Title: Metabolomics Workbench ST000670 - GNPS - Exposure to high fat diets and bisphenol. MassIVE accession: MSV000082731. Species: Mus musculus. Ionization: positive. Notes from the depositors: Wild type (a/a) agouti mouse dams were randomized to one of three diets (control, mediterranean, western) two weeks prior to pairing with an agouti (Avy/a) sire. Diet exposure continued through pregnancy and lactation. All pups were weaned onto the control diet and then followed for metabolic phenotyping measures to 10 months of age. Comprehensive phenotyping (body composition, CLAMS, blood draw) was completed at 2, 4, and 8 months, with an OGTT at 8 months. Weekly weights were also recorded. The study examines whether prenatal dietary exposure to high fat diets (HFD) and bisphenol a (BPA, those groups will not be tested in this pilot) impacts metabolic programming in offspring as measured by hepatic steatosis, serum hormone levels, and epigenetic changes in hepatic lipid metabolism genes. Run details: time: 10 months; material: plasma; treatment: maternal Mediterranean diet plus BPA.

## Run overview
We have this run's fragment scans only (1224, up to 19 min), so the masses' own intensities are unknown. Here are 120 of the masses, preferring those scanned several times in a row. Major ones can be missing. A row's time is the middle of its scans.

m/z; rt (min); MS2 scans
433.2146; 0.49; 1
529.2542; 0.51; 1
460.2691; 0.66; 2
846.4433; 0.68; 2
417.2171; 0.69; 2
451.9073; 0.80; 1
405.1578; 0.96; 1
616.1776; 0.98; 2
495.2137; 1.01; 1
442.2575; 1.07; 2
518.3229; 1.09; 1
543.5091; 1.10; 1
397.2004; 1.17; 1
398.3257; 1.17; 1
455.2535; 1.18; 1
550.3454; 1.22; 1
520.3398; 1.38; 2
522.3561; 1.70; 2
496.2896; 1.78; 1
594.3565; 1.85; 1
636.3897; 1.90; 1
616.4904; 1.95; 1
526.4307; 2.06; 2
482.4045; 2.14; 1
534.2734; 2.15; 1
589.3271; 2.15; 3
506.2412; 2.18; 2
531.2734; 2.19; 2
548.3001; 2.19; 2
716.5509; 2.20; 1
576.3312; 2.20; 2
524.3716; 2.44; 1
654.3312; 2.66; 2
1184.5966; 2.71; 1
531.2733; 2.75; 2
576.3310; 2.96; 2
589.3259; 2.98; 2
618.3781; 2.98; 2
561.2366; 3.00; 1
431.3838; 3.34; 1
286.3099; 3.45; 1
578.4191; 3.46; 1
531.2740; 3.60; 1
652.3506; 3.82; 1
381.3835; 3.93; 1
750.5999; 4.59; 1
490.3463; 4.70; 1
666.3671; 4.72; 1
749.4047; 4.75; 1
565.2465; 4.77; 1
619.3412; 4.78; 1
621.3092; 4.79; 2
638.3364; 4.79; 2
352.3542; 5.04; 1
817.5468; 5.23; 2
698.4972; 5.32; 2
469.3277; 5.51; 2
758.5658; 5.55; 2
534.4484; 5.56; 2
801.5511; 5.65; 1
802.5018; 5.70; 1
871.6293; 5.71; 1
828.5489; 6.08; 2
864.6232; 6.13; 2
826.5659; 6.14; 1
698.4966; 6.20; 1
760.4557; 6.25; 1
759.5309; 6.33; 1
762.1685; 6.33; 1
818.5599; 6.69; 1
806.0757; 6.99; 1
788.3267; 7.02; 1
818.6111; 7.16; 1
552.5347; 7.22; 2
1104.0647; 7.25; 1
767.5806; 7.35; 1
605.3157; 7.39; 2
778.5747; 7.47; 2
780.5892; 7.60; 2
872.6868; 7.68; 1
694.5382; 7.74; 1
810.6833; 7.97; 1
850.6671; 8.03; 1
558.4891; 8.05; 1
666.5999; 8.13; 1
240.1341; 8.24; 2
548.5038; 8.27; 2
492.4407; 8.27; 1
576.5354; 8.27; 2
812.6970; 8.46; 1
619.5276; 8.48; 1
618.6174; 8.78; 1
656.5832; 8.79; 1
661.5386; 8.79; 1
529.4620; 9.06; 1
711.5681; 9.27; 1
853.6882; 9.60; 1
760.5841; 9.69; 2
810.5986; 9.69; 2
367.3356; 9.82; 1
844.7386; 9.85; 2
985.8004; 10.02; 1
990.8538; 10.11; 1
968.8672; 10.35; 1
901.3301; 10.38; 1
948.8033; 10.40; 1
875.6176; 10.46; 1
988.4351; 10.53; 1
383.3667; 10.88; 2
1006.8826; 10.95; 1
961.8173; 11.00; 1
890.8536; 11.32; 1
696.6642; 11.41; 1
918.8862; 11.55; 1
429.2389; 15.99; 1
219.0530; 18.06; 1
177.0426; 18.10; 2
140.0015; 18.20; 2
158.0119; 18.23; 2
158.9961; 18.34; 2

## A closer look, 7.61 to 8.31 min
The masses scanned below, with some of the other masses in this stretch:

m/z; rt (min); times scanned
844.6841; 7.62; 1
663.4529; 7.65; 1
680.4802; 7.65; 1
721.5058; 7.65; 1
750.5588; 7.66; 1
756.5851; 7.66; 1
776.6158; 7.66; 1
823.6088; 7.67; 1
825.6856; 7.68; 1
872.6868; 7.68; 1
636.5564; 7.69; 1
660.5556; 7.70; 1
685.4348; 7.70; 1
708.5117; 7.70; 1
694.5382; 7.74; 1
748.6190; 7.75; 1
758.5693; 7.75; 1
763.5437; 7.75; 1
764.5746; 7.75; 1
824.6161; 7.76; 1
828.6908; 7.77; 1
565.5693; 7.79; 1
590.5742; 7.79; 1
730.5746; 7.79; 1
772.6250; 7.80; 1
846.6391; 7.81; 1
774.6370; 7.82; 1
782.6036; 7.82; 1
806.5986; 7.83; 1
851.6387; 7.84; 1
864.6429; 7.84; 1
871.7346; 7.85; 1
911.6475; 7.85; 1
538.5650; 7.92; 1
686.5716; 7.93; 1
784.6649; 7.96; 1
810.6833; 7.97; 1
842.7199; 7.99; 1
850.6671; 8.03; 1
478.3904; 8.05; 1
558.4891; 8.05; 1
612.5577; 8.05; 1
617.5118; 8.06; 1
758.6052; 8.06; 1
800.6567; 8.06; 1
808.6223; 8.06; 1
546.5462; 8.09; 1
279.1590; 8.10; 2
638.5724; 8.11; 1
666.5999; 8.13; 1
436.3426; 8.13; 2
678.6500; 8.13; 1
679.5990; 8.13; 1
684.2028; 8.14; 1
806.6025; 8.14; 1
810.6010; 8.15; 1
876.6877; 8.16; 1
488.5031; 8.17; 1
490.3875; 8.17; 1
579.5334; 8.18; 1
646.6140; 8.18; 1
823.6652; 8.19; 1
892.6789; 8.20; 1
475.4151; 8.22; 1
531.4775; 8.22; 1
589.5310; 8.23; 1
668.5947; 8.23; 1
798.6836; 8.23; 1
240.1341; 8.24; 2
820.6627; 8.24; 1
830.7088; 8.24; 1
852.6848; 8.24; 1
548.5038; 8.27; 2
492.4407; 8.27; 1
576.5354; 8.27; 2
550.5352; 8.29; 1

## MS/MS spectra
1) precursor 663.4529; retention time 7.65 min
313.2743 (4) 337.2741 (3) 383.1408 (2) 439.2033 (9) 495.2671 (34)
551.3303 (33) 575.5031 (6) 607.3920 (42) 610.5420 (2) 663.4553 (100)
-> Neutral formula C42H63O4P ([M+H]+); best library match Tris(2,4-di-tert-butylphenyl)phosphate, SMILES c1(OP(=O)(Oc2ccc(C(C)(C)C)cc2C(C)(C)C)Oc2ccc(C(C)(C)C)cc2C(C)(C)C)ccc(C(C)(C)C)cc1C(C)(C)C. Class: Organic phosphoric acids and derivatives.
Annotated peaks:
  383.1408 = C22H24O4P+
  439.2033 = C26H32O4P+
  495.2671 = C30H40O4P+
  551.3303 = C34H48O4P+
  607.3920 = C38H56O4P+
  663.4553 = precursor

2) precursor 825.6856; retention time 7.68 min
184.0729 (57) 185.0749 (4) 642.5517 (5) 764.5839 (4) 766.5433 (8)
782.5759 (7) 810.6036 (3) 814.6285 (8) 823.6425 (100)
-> Ion formula probably C48H94N2O6P+.

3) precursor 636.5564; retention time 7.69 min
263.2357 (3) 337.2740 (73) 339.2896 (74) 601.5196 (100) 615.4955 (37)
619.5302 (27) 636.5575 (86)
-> DG 18:1_18:2, C39H70O5, [M+NH4]+; diacylglycerol by its class-specific fragments. Double-bond positions are not determined.
Annotated peaks:
  337.2740 = C21H37O3+
  339.2896 = C21H39O3+
  601.5196 = C39H69O4+
  619.5302 = C39H71O5+
  636.5575 = precursor

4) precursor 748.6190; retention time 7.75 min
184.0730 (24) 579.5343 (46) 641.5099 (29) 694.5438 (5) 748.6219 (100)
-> Lipid: PC O-34:0 (C42H86NO7P, [M+H]+).
Annotated peaks:
  184.0730 = C5H15NO4P+
  579.5343 = C37H71O4+
  748.6219 = precursor

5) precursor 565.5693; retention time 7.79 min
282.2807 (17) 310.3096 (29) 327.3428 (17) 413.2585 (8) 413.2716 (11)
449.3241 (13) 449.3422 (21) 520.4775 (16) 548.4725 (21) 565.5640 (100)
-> Composition C36H73N2O2+; not identified further. A better scan would help confirm this.

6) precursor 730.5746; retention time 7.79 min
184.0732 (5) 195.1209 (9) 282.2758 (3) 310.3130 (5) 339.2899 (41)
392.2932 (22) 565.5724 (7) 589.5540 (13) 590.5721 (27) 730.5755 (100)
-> Composition C41H81NO7P+; not identified further. Class: Glycerophospholipids.
Annotated peaks:
  184.0732 = C5H15NO4P+
  339.2899 = C21H39O3+
  589.5540 = C39H73O3+
  730.5755 = precursor

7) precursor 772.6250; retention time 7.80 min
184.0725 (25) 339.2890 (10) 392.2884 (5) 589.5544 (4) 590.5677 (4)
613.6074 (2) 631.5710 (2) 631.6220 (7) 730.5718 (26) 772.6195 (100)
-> ether phosphatidylcholine; PC O-36:2; C44H86NO7P; [M+H]+.
Annotated peaks:
  184.0725 = C5H15NO4P+
  339.2890 = C21H39O3+
  392.2884 = C20H43NO4P+
  589.5544 = C39H73O3+
  730.5718 = C41H81NO7P+
  772.6195 = precursor

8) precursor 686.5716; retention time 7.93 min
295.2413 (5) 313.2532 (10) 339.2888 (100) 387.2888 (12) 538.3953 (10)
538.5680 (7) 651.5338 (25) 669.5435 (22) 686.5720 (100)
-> diacylglycerol; DG 18:1_22:5; C43H72O5; [M+NH4]+.
Annotated peaks:
  295.2413 = C22H31+
  313.2532 = C22H33O+
  339.2888 = C21H39O3+
  387.2888 = C25H39O3+
  651.5338 = C43H71O4+
  669.5435 = C43H73O5+
  686.5720 = precursor

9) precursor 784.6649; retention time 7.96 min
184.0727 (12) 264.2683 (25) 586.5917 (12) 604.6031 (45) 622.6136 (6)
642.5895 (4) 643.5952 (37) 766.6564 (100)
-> Ion C46H90NO8+, likely [M+H]+ of C46H89NO8; structure open. Class: Sphingolipids.
Annotated peaks:
  264.2683 = C18H34N+
  586.5917 = C40H76NO+
  604.6031 = C40H78NO2+
  622.6136 = C40H80NO3+
  766.6564 = C46H88NO7+

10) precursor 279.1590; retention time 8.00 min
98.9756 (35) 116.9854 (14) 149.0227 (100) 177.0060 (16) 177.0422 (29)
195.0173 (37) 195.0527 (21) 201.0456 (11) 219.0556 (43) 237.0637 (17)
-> Ion C16H23O4+, likely [M+H]+ of C16H22O4; structure open. Some main peaks are unassigned, so the spectrum may be mixed.

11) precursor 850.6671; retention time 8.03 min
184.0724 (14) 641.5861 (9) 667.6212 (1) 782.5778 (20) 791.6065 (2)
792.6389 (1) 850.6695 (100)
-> ether phosphatidylcholine; PC O-42:5; C50H92NO7P; [M+H]+.
Annotated peaks:
  184.0724 = C5H15NO4P+
  641.5861 = C43H77O3+
  850.6695 = precursor

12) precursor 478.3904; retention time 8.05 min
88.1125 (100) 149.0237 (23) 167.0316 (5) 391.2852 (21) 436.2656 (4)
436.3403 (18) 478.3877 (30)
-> Ion formula probably C29H52NO4+.
Annotated peaks:
  88.1125 = C5H14N+
  149.0237 = C8H5O3+
  391.2852 = C24H39O4+
  436.3403 = C26H46NO4+
  478.3877 = precursor

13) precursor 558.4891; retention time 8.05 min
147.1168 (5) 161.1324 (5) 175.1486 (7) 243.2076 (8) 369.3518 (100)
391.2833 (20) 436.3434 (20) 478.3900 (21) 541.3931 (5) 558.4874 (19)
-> Ion formula probably C36H64NO3+. Class: Steroids and steroid derivatives.
Annotated peaks:
  147.1168 = C11H15+
  161.1324 = C12H17+
  175.1486 = C13H19+
  369.3518 = C27H45+
  558.4874 = precursor

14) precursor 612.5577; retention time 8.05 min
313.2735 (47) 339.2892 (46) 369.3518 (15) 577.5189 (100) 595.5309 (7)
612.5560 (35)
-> DG 16:0_18:1, C37H70O5, [M+NH4]+; diacylglycerol by its class-specific fragments.
Annotated peaks:
  313.2735 = C19H37O3+
  339.2892 = C21H39O3+
  577.5189 = C37H69O4+
  595.5309 = C37H71O5+
  612.5560 = precursor

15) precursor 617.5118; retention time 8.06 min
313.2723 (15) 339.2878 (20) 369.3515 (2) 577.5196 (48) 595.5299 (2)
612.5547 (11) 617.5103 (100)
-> Elutes with scan 14, and the two masses fit one molecule, C37H70O5, as [M+NH4]+ there and [M+Na]+ here. That would make the ion C37H70NaO5+.
Annotated peaks:
  313.2723 = C19H37O3+
  617.5103 = precursor

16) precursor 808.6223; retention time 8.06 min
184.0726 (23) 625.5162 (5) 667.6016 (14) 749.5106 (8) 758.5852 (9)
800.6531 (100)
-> Ion formula probably C47H87NO7P+. A better scan would help confirm this.

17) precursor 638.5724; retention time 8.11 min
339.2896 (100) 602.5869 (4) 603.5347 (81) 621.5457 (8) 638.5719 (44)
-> DG 18:1_18:1, C39H72O5, [M+NH4]+; diacylglycerol by its class-specific fragments.
Annotated peaks:
  339.2896 = C21H39O3+
  603.5347 = C39H71O4+
  621.5457 = C39H73O5+
  638.5719 = precursor

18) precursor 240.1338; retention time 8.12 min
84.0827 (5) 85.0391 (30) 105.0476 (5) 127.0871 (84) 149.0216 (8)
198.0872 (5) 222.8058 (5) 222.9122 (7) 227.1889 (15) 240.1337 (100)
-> Small ions: 85.0391 C3H5N2O+. Tentative formulas, best first: C11H18N3O3+, score 0.12. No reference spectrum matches.

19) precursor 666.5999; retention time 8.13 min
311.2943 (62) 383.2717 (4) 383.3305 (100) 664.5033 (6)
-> Composition C41H80NO5+; not identified further. A better scan would help confirm this.

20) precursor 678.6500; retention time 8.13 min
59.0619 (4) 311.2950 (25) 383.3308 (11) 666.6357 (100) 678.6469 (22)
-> Likely inorganic or metal-containing ion. A better scan would help confirm this.

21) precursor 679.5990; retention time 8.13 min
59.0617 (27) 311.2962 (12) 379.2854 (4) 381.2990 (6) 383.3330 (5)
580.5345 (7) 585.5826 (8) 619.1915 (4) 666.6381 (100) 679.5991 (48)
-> Likely inorganic or metal-containing ion. A better scan would help confirm this.

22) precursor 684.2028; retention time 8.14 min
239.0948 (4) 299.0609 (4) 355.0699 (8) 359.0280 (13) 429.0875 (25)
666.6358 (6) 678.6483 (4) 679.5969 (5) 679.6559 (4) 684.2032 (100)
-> Likely siloxane background ion.

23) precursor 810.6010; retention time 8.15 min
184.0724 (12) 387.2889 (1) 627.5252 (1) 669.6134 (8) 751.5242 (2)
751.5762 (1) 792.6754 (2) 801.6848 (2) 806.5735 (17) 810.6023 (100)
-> Composition C46H85NO8P+; not identified further. Class: Glycerophospholipids.
Annotated peaks:
  184.0724 = C5H15NO4P+
  387.2889 = C25H39O3+
  751.5242 = C43H76O8P+
  810.6023 = precursor

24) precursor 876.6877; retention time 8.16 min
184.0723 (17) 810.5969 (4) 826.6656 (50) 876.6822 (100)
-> Ion C52H95NO7P+, likely [M+H]+ of C52H94NO7P; structure open.
Annotated peaks:
  184.0723 = C5H15NO4P+
  826.6656 = C48H93NO7P+
  876.6822 = precursor

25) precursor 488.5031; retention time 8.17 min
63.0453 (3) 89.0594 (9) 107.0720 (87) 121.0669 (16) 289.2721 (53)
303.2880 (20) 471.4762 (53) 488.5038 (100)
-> Ion C30H66NO3+, likely [M+NH4]+ of C30H62O3; structure open. Class: Organooxygen compounds.
Annotated peaks:
  289.2721 = C17H37O3+
  303.2880 = C18H39O3+
  471.4762 = C30H63O3+
  488.5038 = precursor
Ranked candidates for C30H62O3 [M+NH4]+:
  1-[2-(2-tridecoxyethoxy)ethoxy]tridecane, CCCCCCCCCCCCCOCCOCCOCCCCCCCCCCCCC, p=0.22
  1-[2-(2-dodecoxyethoxy)ethoxy]tetradecane, CCCCCCCCCCCCCCOCCOCCOCCCCCCCCCCCC, p=0.09
  CCCCCCCCCCCCCCCCCCCCCCCCCCOCCOCCO (in silico), p=0.04
  not listed, p=0.65

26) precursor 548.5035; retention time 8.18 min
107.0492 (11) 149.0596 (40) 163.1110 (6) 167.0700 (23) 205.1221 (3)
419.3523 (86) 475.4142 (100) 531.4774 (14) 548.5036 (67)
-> Composition C35H66NO3+; not identified further. Class: Fatty Acyls.
Annotated peaks:
  107.0492 = C7H7O+
  149.0596 = C9H9O2+
  163.1110 = C11H15O+
  167.0700 = C9H11O3+
  419.3523 = C27H47O3+
  475.4142 = C31H55O3+
  531.4774 = C35H63O3+
  548.5036 = precursor

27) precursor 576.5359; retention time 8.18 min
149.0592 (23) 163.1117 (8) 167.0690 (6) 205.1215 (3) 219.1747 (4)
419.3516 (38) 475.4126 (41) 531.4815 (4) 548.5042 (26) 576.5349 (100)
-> Ion formula probably C37H70NO3+.
Annotated peaks:
  149.0592 = C9H9O2+
  163.1117 = C11H15O+
  167.0690 = C9H11O3+
  205.1215 = C13H17O2+
  219.1747 = C15H23O+
  419.3516 = C27H47O3+
  475.4126 = C31H55O3+
  548.5042 = C35H66NO3+
  576.5349 = precursor

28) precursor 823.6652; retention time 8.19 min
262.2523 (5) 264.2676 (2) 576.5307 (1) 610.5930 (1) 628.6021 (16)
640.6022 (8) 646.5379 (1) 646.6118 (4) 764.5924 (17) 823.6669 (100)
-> Ion C46H93N2NaO6P+, likely [M+Na]+ of C46H93N2O6P; structure open. A better scan would help confirm this.
Annotated peaks:
  610.5930 = C40H77NNaO+
  764.5924 = C43H84NNaO6P+
  823.6669 = precursor

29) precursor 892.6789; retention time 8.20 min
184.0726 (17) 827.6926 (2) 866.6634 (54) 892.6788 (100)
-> Probably PC 44:5, C52H94NO8P, as [M+H]+.
Annotated peaks:
  184.0726 = C5H15NO4P+
  866.6634 = C50H93NO8P+
  892.6788 = precursor

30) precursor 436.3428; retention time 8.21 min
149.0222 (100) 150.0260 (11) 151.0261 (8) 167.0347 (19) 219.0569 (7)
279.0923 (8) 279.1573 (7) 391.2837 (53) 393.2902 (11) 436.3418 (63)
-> Ion C26H46NO4+, likely [M+NH4]+ of C26H42O4; structure open. Class: Benzene and substituted derivatives.
Annotated peaks:
  149.0222 = C8H5O3+
  167.0347 = C8H7O4+
  279.1573 = C16H23O4+
  391.2837 = C24H39O4+
  436.3418 = precursor

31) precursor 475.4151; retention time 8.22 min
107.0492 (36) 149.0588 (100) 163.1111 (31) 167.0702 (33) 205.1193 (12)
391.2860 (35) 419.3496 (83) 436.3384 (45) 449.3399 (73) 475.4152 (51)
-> Ion C31H55O3+, likely [M+H]+ of C31H54O3; structure open. Class: Fatty Acyls. A better scan would help confirm this.
Annotated peaks:
  107.0492 = C7H7O+
  149.0588 = C9H9O2+
  163.1111 = C11H15O+
  167.0702 = C9H11O3+
  419.3496 = C27H47O3+
  475.4152 = precursor
Ranked candidates for C31H54O3 [M+H]+:
  octadecyl 3-(3-tert-butyl-4-hydroxyphenyl)propanoate, CCCCCCCCCCCCCCCCCCOC(=O)CCc1ccc(O)c(C(C)(C)C)c1, p=0.44
  tetradecyl 3-(3,5-ditert-butyl-4-hydroxyphenyl)propanoate, CCCCCCCCCCCCCCOC(=O)CCc1cc(C(C)(C)C)c(O)c(C(C)(C)C)c1, p=0.04
  not listed, p=0.52

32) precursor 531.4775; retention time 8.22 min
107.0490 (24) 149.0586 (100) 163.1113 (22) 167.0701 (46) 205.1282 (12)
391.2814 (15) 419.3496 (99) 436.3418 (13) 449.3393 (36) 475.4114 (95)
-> Likely Irganox 1076, CCCCCCCCCCCCCCCCCCOC(=O)CCc1cc(C(C)(C)C)c(O)c(C(C)(C)C)c1 or a close isomer (C35H62O3, [M+H]+). Class: Fatty Acyls.
Annotated peaks:
  107.0490 = C7H7O+
  149.0586 = C9H9O2+
  163.1113 = C11H15O+
  167.0701 = C9H11O3+
  419.3496 = C27H47O3+
  475.4114 = C31H55O3+

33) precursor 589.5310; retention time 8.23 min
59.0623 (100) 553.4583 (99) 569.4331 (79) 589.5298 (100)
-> Composition C37H69N2O3+; not identified further. Another ion of the same compound would help confirm this. Some main peaks are unassigned, so the spectrum may be mixed.

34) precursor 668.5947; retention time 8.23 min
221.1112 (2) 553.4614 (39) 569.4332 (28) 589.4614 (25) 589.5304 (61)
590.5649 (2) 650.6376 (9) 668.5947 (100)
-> Ion C42H79NNaO3+, likely [M+Na]+ of C42H79NO3; structure open. A better scan would help confirm this.
Annotated peaks:
  553.4614 = C35H62NaO3+
  668.5947 = precursor

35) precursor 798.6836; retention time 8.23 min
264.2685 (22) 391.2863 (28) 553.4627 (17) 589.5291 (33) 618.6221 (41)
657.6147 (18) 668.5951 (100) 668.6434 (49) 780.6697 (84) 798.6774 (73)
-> Ion C47H92NO8+, likely [M+H]+ of C47H91NO8; structure open.
Annotated peaks:
  264.2685 = C18H34N+
  618.6221 = C41H80NO2+
  657.6147 = C44H81O3+
  668.5951 = C44H78NO3+
  780.6697 = C47H90NO7+
  798.6774 = precursor

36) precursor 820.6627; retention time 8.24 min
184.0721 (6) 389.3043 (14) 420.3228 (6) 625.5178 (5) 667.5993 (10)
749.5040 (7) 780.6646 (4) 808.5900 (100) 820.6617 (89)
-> Comes out with scan 35, and the two masses fit one molecule, C47H91NO8, as [M+H]+ there and [M+Na]+ here. So this ion is probably C47H91NNaO8+.

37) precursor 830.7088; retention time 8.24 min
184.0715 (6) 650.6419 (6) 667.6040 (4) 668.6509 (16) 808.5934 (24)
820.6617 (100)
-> Ion formula probably C48H96NO9+. Some main peaks are unassigned, so the spectrum may be mixed.

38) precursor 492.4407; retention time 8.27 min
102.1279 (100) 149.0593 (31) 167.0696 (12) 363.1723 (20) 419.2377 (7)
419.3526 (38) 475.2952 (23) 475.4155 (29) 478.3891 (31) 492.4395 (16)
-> Comes out with scan 31, and the two masses fit one molecule, C31H54O3, as [M+H]+ there and [M+NH4]+ here. That would make the ion C31H58NO3+.
Annotated peaks:
  149.0593 = C9H9O2+
  167.0696 = C9H11O3+
  419.3526 = C27H47O3+
  475.4155 = C31H55O3+
  492.4395 = precursor

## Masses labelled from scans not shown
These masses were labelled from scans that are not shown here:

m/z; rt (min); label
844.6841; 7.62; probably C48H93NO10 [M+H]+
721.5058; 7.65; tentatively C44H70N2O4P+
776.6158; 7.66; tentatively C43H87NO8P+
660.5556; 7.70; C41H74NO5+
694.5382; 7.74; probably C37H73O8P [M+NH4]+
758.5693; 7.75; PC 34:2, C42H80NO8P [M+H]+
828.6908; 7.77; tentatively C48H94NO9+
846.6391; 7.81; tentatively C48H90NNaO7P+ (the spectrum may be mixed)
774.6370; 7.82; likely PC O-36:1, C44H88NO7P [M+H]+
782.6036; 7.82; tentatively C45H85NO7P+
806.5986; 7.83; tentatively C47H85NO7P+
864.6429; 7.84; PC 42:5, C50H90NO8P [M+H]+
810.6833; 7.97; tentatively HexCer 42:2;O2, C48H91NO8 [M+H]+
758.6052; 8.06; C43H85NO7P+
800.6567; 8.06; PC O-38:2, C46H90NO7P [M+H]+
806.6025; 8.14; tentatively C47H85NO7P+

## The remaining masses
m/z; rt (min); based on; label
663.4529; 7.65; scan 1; putatively Tris(2,4-di-tert-butylphenyl)phosphate, C42H63O4P [M+H]+, usually a lab contaminant
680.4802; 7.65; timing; probably [M+NH4]+ of the molecule that gives 663.4529 (putatively Tris(2,4-di-tert-butylphenyl)phosphate), usually a lab contaminant
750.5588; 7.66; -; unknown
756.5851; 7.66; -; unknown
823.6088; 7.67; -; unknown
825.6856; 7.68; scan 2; tentatively C48H94N2O6P+
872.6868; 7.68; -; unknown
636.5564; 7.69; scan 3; DG 18:1_18:2, C39H70O5 [M+NH4]+
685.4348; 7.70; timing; probably [M+Na]+ of the molecule that gives 663.4529 (putatively Tris(2,4-di-tert-butylphenyl)phosphate), usually a lab contaminant
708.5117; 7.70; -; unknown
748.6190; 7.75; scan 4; PC O-34:0, C42H86NO7P [M+H]+
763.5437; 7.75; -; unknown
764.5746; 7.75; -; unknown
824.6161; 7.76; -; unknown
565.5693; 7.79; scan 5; probably C36H73N2O2+
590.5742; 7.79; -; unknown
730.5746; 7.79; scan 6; C41H81NO7P+
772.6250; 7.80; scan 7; PC O-36:2, C44H86NO7P [M+H]+
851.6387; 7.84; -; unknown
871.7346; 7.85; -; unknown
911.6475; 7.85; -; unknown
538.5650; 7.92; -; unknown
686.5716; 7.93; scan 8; DG 18:1_22:5, C43H72O5 [M+NH4]+
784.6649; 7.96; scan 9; probably C46H89NO8 [M+H]+
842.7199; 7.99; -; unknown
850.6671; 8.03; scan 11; PC O-42:5, C50H92NO7P [M+H]+
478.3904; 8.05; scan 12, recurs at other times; tentatively C29H52NO4+ (perhaps background, or a peak's tail)
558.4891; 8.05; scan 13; tentatively C36H64NO3+
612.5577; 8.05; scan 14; DG 16:0_18:1, C37H70O5 [M+NH4]+
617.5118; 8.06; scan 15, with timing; probably [M+Na]+ of the molecule that gives 612.5577 (DG 16:0_18:1)
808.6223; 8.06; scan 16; tentatively C47H87NO7P+
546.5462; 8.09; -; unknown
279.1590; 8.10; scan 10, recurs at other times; probably C16H22O4 [M+H]+ (the spectrum may be mixed) (perhaps background, or a peak's tail)
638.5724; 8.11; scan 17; DG 18:1_18:1, C39H72O5 [M+NH4]+
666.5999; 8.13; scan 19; probably C41H80NO5+
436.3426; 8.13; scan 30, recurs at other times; probably C26H42O4 [M+NH4]+ (perhaps background, or a peak's tail)
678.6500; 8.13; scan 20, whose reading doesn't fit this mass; unknown
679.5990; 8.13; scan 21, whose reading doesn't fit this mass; unknown
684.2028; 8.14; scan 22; probably a siloxane background ion
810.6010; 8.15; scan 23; C46H85NO8P+
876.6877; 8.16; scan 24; probably C52H94NO7P [M+H]+
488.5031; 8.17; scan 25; probably C30H62O3 [M+NH4]+
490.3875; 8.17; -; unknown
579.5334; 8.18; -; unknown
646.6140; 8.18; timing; probably [M+H]+ of the molecule that gives 668.5947 (C42H79NO3)
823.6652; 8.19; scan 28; probably C46H93N2O6P [M+Na]+
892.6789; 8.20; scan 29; likely PC 44:5, C52H94NO8P [M+H]+
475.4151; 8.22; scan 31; probably C31H54O3 [M+H]+
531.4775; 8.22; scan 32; likely Irganox 1076 or an isomer, C35H62O3 [M+H]+, usually a lab contaminant
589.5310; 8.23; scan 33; probably C37H69N2O3+ (the spectrum may be mixed)
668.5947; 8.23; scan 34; probably C42H79NO3 [M+Na]+
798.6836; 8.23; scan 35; probably C47H91NO8 [M+H]+
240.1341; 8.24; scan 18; unknown
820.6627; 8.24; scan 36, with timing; probably [M+Na]+ of the molecule that gives 798.6836 (C47H91NO8)
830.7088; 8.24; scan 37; tentatively C48H96NO9+ (the spectrum may be mixed)
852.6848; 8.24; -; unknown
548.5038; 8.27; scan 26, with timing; probably [M+NH4]+ of the molecule that gives 531.4775 (likely Irganox 1076 or an isomer), usually a lab contaminant
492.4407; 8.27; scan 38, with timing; probably [M+NH4]+ of the molecule that gives 475.4151 (C31H54O3)
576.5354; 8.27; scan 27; tentatively C37H70NO3+
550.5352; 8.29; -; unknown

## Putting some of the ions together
- At 7.65 min, 3 masses probably come from one molecule, putatively Tris(2,4-di-tert-butylphenyl)phosphate (C42H63O4P), usually a lab contaminant: 663.4529 [M+H]+, 685.4348 [M+Na]+ and 680.4802 [M+NH4]+.
- At 8.05 min, 2 masses probably come from one molecule, DG 16:0_18:1 (C37H70O5): 612.5577 [M+NH4]+ and 617.5118 [M+Na]+.
- At 8.22 min, 2 masses probably come from one molecule, C31H54O3: 475.4151 [M+H]+ and 492.4407 [M+NH4]+.
- At 8.22 min, 2 masses probably come from one molecule, likely Irganox 1076 or an isomer (C35H62O3), usually a lab contaminant: 531.4775 [M+H]+ and 548.5038 [M+NH4]+.
- At 8.23 min, 2 masses probably come from one molecule, C42H79NO3: 668.5947 [M+Na]+ and 646.6140 [M+H]+.
- At 8.23 min, 2 masses probably come from one molecule, C47H91NO8: 798.6836 [M+H]+ and 820.6627 [M+Na]+.